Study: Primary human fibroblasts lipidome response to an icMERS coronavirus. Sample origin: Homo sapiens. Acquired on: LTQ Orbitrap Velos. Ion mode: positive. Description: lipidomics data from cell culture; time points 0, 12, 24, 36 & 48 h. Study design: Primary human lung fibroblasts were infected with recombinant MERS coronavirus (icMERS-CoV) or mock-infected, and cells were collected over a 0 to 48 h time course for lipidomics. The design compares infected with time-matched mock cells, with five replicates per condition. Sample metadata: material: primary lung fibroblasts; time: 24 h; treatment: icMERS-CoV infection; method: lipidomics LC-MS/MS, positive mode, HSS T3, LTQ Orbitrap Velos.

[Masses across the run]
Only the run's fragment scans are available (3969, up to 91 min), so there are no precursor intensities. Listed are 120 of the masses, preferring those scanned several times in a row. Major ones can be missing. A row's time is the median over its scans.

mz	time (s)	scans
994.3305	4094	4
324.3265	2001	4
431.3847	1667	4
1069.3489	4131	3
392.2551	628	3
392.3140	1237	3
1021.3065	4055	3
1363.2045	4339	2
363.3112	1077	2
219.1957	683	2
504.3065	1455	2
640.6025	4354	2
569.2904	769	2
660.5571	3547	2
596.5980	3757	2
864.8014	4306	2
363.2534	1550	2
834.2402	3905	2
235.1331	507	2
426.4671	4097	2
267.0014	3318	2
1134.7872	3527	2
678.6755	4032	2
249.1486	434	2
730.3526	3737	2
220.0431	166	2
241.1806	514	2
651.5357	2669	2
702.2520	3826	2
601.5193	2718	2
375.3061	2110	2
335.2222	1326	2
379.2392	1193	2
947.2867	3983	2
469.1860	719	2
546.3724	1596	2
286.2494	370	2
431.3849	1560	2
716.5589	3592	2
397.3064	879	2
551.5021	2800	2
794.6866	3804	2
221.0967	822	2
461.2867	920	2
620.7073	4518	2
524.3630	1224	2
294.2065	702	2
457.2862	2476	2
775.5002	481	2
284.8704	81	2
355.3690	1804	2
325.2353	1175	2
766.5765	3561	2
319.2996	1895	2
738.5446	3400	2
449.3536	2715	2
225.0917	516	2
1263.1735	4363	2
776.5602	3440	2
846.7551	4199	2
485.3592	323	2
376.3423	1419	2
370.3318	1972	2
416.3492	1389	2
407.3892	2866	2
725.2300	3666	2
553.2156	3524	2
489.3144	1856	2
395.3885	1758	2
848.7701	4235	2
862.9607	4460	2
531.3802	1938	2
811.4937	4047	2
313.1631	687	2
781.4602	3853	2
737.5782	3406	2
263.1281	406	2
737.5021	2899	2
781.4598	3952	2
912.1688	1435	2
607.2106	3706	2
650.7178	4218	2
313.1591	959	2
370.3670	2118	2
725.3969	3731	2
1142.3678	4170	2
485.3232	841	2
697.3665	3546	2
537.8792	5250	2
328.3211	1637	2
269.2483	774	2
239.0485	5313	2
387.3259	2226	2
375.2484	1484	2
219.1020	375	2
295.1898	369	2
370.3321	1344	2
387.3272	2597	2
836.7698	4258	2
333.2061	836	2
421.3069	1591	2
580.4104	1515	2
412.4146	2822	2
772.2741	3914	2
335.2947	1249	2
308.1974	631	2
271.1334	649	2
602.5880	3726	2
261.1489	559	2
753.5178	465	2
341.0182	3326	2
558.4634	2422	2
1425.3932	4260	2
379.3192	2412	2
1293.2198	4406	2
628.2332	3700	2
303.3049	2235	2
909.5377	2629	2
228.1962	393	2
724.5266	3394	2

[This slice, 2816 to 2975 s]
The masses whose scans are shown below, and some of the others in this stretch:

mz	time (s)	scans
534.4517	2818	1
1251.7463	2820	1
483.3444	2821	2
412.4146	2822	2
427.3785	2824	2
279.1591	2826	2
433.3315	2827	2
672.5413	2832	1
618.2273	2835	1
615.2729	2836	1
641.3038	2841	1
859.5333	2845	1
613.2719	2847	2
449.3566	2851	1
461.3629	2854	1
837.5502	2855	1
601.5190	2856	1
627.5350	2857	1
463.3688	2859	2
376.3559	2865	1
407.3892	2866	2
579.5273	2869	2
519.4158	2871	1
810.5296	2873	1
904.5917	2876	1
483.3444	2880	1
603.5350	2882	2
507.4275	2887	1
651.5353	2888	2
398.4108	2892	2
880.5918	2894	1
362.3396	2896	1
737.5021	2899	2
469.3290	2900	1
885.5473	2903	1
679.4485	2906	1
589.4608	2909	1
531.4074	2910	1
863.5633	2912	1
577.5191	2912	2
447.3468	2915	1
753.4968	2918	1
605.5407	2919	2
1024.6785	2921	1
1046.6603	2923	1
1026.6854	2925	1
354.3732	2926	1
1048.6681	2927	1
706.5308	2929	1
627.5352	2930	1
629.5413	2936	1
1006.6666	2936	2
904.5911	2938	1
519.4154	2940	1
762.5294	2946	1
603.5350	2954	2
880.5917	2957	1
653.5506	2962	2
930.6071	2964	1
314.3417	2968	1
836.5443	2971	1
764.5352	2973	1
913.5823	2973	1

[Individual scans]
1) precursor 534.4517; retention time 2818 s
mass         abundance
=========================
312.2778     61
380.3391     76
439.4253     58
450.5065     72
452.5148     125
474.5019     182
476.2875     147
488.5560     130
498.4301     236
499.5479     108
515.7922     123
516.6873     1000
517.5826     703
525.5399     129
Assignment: The ion is C33H60NO4+. This scan alone may not settle the call. Some main peaks are unassigned, so the spectrum may be mixed.

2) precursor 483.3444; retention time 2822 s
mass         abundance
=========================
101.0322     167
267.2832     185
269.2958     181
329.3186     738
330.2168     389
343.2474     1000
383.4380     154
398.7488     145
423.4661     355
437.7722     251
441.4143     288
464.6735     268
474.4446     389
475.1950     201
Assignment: The ion is C29H48NaO4+. This scan alone may not settle the call.

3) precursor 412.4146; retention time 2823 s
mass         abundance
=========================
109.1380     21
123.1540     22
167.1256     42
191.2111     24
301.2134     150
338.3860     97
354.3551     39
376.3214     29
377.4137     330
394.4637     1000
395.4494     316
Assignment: Best ion formula, uncertain: C26H54NO2+. This scan alone may not settle the call. Some main peaks are unassigned, so the spectrum may be mixed.

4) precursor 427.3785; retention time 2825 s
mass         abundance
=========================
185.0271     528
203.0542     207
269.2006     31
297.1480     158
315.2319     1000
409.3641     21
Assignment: The ion is C26H51O4+. This scan alone may not settle the call. Some main peaks are unassigned, so the spectrum may be mixed.

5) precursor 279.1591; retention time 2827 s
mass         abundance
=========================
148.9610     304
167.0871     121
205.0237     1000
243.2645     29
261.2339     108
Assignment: The ion is C16H23O4+. This scan alone may not settle the call. Some main peaks are unassigned, so the spectrum may be mixed.

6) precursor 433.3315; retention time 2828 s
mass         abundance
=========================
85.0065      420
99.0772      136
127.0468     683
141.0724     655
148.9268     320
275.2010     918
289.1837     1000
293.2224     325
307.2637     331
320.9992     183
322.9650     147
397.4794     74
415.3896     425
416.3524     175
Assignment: Best ion formula, uncertain: C27H45O4+. Some main peaks are unassigned, so the spectrum may be mixed.

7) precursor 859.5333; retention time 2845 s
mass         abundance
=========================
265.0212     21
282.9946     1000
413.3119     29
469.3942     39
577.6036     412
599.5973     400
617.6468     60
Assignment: Best ion formula, uncertain: C43H81NaO13P+. This scan alone may not settle the call.

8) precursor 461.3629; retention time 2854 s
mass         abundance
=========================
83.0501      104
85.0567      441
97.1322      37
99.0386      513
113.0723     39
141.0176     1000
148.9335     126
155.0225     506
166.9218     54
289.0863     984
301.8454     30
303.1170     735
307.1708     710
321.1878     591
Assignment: Best ion formula, uncertain: C29H49O4+. Some main peaks are unassigned, so the spectrum may be mixed.

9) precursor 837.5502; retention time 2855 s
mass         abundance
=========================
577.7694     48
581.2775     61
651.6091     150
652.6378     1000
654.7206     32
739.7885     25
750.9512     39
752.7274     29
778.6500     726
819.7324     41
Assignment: Best ion formula, uncertain: C43H82O13P+. Another ion of the same compound would help confirm this. Some main peaks are unassigned, so the spectrum may be mixed.

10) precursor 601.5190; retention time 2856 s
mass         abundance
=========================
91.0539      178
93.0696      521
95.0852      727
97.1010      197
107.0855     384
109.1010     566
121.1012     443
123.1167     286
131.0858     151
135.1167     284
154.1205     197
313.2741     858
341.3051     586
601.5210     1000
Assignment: Best ion formula, uncertain: C39H69O4+.
Assigned peaks: m/z 91.0539 C7H7+; m/z 93.0696 C7H9+; m/z 95.0852 C7H11+; m/z 97.1010 C7H13+; m/z 107.0855 C8H11+; m/z 109.1010 C8H13+; m/z 121.1012 C9H13+; m/z 123.1167 C9H15+; m/z 131.0858 C10H11+; m/z 135.1167 C10H15+; m/z 313.2741 C19H37O3+; m/z 341.3051 C21H41O3+; m/z 601.5210 C39H69O4+ precursor

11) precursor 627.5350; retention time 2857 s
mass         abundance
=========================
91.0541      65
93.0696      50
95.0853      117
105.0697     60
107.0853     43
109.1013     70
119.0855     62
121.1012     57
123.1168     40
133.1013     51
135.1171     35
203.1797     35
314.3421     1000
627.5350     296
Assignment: Best ion formula, uncertain: C41H71O4+. Some main peaks are unassigned, so the spectrum may be mixed.

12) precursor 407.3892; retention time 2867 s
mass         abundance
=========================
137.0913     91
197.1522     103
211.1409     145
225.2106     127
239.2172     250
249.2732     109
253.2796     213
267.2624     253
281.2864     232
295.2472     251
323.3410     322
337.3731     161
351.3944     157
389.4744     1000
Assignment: The ion is C27H51O2+. This scan alone may not settle the call. Some main peaks are unassigned, so the spectrum may be mixed.

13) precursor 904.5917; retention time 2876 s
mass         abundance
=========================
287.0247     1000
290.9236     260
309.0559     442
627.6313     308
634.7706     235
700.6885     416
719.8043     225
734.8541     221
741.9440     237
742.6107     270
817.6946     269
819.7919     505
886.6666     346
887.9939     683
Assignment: Best ion formula, uncertain: C47H87NO13P+.

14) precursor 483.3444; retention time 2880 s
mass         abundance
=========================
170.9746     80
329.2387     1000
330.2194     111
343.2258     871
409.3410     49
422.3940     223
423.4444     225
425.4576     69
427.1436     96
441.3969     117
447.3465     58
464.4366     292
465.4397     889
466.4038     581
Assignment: The ion is C29H48NaO4+. Another ion of the same compound would help confirm this.

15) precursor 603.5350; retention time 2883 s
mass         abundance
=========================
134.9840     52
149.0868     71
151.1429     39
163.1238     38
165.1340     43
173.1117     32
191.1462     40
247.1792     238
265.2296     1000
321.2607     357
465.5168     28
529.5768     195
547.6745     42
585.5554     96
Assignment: The ion is C39H71O4+. This scan alone may not settle the call. Some main peaks are unassigned, so the spectrum may be mixed.

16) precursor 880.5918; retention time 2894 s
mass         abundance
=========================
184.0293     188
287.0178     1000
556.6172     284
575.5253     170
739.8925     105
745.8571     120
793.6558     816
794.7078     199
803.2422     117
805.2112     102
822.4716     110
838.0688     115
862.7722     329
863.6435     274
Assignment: Tentatively the lipid PI 36:2 (C45H83O13P, [M+NH4]+). Some main peaks are unassigned, so the spectrum may be mixed.

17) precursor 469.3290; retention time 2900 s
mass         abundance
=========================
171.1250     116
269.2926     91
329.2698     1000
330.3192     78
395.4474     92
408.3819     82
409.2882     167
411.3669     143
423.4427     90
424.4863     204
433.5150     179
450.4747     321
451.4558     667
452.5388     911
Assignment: Best ion formula, uncertain: C28H46NaO4+. Another ion of the same compound would help confirm this.

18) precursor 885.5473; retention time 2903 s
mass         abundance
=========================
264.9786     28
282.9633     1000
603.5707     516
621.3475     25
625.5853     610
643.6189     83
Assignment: Likely the lipid PI 36:2 (C45H83O13P, [M+Na]+). This scan alone may not settle the call. Confidence 0.76.

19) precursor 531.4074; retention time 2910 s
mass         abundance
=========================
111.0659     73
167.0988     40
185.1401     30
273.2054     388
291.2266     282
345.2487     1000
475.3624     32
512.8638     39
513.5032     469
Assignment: Best ion formula, uncertain: C30H59O5S+. This scan alone may not settle the call.

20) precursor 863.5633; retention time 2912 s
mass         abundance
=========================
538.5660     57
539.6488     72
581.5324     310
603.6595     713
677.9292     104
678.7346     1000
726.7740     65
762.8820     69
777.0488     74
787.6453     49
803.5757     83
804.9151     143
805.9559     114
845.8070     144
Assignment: The ion is C45H84O13P+. Another ion of the same compound would help confirm this. Some main peaks are unassigned, so the spectrum may be mixed.

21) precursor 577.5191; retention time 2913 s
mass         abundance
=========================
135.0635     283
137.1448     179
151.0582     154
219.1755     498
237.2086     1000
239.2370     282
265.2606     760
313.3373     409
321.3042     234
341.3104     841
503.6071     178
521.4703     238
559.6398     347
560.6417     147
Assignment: The ion is C37H69O4+. This scan alone may not settle the call. Some main peaks are unassigned, so the spectrum may be mixed.

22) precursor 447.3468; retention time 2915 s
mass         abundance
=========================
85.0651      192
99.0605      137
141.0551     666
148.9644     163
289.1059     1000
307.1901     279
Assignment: Best ion formula, uncertain: C28H47O4+. This scan alone may not settle the call. Some main peaks are unassigned, so the spectrum may be mixed.

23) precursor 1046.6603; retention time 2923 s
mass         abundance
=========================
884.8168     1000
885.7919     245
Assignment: Best ion formula, uncertain: C52H97NNaO18+. Another ion of the same compound would help confirm this.

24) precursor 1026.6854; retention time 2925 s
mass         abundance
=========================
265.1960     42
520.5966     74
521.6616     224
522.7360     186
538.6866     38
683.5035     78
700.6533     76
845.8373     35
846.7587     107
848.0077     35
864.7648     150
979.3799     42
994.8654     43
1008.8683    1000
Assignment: Best ion formula, uncertain: C52H98NO18+. The selected precursor is its M+2 isotope peak.

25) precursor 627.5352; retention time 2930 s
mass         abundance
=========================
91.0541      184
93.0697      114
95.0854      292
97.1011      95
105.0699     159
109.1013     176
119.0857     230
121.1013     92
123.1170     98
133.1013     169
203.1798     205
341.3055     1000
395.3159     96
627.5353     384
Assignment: Best ion formula, uncertain: C41H71O4+.
Assigned peaks: m/z 91.0541 C7H7+; m/z 93.0697 C7H9+; m/z 95.0854 C7H11+; m/z 97.1011 C7H13+; m/z 105.0699 C8H9+; m/z 109.1013 C8H13+; m/z 119.0857 C9H11+; m/z 121.1013 C9H13+; m/z 123.1170 C9H15+; m/z 133.1013 C10H13+; m/z 203.1798 C15H23+; m/z 341.3055 C21H41O3+; m/z 395.3159 C24H43O4+; m/z 627.5353 C41H71O4+ precursor

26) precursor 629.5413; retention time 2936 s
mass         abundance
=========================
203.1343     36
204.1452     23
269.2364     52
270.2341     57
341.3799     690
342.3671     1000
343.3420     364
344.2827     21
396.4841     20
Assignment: Best ion formula, uncertain: C41H71O4+. The selected precursor is its M+2 isotope peak.

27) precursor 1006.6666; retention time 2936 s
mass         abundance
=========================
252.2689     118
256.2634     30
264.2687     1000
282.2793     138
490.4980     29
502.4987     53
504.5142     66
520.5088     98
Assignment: Likely formula C52H97NO18 ([M+H-H2O]+, ion C52H96NO17+). Confidence 0.98.
Chance of each structure for C52H97NO18 [M+H-H2O]+: 0.24 CCCCCCCCCCCCCC=CC(O)C(COC1OC(CO)C(OC2OC(CO)C(OC3OC(CO)C(O)C(O)C3O)C(O)C2O)C(O)C1O)NC(=O)CCCCCCCCCCCCCCC; 0.06 iGb3Cer d18:1/16:0, CCCCCCCCCCCCCC=CC(O)C(COC1OC(CO)C(OC2OC(CO)C(O)C(OC3OC(CO)C(O)C(O)C3O)C2O)C(O)C1O)NC(=O)CCCCCCCCCCCCCCC; 0.04 CCCCCCCCCCCCCC=CC(O)C(COC1OC(COC2OC(COC3OC(CO)C(O)C(O)C3O)C(O)C(O)C2O)C(O)C(O)C1O)NC(=O)CCCCCCCCCCCCCCC; 0.66 other
Assigned peaks: m/z 252.2689 C17H34N+; m/z 264.2687 C18H34N+; m/z 282.2793 C18H36NO+; m/z 502.4987 C34H64NO+; m/z 504.5142 C34H66NO+

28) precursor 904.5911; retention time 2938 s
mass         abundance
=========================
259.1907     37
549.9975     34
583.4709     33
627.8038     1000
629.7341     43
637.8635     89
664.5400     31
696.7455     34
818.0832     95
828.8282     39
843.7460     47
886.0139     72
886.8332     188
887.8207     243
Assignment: Best ion formula, uncertain: C47H87NO13P+. Some main peaks are unassigned, so the spectrum may be mixed.

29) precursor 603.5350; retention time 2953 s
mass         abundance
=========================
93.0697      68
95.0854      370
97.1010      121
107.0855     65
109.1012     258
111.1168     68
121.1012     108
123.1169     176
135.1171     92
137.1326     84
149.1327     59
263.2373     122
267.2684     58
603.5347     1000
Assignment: Likely formula C39H72O5 ([M+H-H2O]+, ion C39H71O4+). Confidence 0.92. Likely class: Glycerolipids.
Assigned peaks: m/z 93.0697 C7H9+; m/z 95.0854 C7H11+; m/z 97.1010 C7H13+; m/z 107.0855 C8H11+; m/z 109.1012 C8H13+; m/z 111.1168 C8H15+; m/z 121.1012 C9H13+; m/z 123.1169 C9H15+; m/z 135.1171 C10H15+; m/z 137.1326 C10H17+; m/z 149.1327 C11H17+; m/z 263.2373 C18H31O+; m/z 267.2684 C18H35O+; m/z 603.5347 C39H71O4+ precursor

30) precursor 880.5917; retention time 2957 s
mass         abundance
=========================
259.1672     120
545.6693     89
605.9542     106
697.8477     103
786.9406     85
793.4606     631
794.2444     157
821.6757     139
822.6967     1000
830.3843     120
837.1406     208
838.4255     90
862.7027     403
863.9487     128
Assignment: Best ion formula, uncertain: C45H87NO13P+. Some main peaks are unassigned, so the spectrum may be mixed.

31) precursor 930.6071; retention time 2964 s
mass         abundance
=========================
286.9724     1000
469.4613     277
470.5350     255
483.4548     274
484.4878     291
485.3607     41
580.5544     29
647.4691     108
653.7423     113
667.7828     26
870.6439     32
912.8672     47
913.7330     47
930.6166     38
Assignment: Best ion formula, uncertain: C49H89NO13P+. This scan alone may not settle the call.

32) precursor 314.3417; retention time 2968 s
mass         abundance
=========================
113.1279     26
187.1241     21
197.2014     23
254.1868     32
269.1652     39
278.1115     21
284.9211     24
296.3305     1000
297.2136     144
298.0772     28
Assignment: The ion is C20H44NO+. Confidence 0.95.
Assigned peaks: m/z 296.3305 C20H42N+ (H2O lost)

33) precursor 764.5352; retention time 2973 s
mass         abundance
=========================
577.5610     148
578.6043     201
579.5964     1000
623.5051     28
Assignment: Likely the lipid PS 34:1 (C40H76NO10P, [M+H]+). The selected precursor is its M+2 isotope peak. Confidence 0.77.

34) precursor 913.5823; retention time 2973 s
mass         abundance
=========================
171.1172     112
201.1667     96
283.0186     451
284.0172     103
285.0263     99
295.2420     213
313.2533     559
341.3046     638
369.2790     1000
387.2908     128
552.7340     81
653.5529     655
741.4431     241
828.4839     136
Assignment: Likely formula C49H85O13P ([M+H]+, ion C49H86O13P+). Confidence 0.92. Likely class: Glycerophospholipids.
Assigned peaks: m/z 171.1172 C13H15+; m/z 284.0172 C11H8O9+•; m/z 295.2420 C22H31+; m/z 313.2533 C22H33O+; m/z 341.3046 C21H41O3+; m/z 369.2790 C25H37O2+; m/z 387.2908 C25H39O3+; m/z 653.5529 C43H73O4+

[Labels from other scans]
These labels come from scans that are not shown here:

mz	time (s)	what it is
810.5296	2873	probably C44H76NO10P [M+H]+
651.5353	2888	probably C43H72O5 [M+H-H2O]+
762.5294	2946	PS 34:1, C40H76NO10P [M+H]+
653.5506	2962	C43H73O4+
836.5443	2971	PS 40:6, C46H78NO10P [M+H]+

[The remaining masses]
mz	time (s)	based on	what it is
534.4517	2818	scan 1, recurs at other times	probably C33H60NO4+ (the spectrum may be mixed) (perhaps background, or a peak's tail)
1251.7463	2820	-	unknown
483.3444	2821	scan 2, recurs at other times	probably C29H48NaO4+ (perhaps background, or a peak's tail)
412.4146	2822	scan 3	tentatively C26H54NO2+ (the spectrum may be mixed)
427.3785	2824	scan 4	probably C26H51O4+ (the spectrum may be mixed)
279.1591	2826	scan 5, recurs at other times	probably C16H23O4+ (the spectrum may be mixed) (perhaps background, or a peak's tail)
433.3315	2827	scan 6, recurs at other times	tentatively C27H45O4+ (the spectrum may be mixed) (perhaps background, or a peak's tail)
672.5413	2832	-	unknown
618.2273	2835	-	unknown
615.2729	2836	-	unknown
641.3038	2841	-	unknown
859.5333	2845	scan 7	tentatively C43H81NaO13P+
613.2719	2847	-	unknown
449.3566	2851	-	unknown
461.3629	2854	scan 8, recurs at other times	tentatively C29H49O4+ (the spectrum may be mixed) (perhaps background, or a peak's tail)
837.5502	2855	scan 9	tentatively C43H82O13P+ (the spectrum may be mixed)
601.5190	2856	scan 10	tentatively C39H69O4+
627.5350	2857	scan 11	tentatively C41H71O4+ (the spectrum may be mixed)
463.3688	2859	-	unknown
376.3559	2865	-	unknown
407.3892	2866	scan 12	probably C27H51O2+ (the spectrum may be mixed)
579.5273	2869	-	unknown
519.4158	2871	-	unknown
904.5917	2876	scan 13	tentatively C47H87NO13P+
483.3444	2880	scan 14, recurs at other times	probably C29H48NaO4+ (perhaps background, or a peak's tail)
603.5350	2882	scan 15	probably C39H71O4+ (the spectrum may be mixed)
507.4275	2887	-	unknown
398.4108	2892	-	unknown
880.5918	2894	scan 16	tentatively PI 36:2, C45H83O13P [M+NH4]+ (the spectrum may be mixed)
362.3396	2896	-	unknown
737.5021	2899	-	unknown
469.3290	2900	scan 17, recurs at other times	tentatively C28H46NaO4+ (perhaps background, or a peak's tail)
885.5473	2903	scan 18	likely PI 36:2, C45H83O13P [M+Na]+
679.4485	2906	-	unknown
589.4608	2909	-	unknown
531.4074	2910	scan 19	tentatively C30H59O5S+
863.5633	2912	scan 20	probably C45H84O13P+ (the spectrum may be mixed)
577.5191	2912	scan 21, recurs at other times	probably C37H69O4+ (the spectrum may be mixed) (perhaps background, or a peak's tail)
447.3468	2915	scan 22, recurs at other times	tentatively C28H47O4+ (the spectrum may be mixed) (perhaps background, or a peak's tail)
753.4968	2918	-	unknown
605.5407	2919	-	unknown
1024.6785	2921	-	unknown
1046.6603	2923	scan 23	tentatively C52H97NNaO18+
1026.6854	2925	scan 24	perhaps an isotope peak of C52H98NO18+
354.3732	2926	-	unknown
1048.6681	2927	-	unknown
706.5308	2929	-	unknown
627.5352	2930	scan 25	tentatively C41H71O4+
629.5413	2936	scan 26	perhaps an isotope peak of C41H71O4+
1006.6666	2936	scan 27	probably C52H97NO18 [M+H-H2O]+
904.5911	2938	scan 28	tentatively C47H87NO13P+ (the spectrum may be mixed)
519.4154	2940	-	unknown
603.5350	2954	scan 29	probably C39H72O5 [M+H-H2O]+
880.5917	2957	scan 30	tentatively C45H87NO13P+ (the spectrum may be mixed)
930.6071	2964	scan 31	tentatively C49H89NO13P+
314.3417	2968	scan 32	C20H44NO+
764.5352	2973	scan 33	perhaps an isotope peak of C40H77NO10P+
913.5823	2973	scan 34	probably C49H85O13P [M+H]+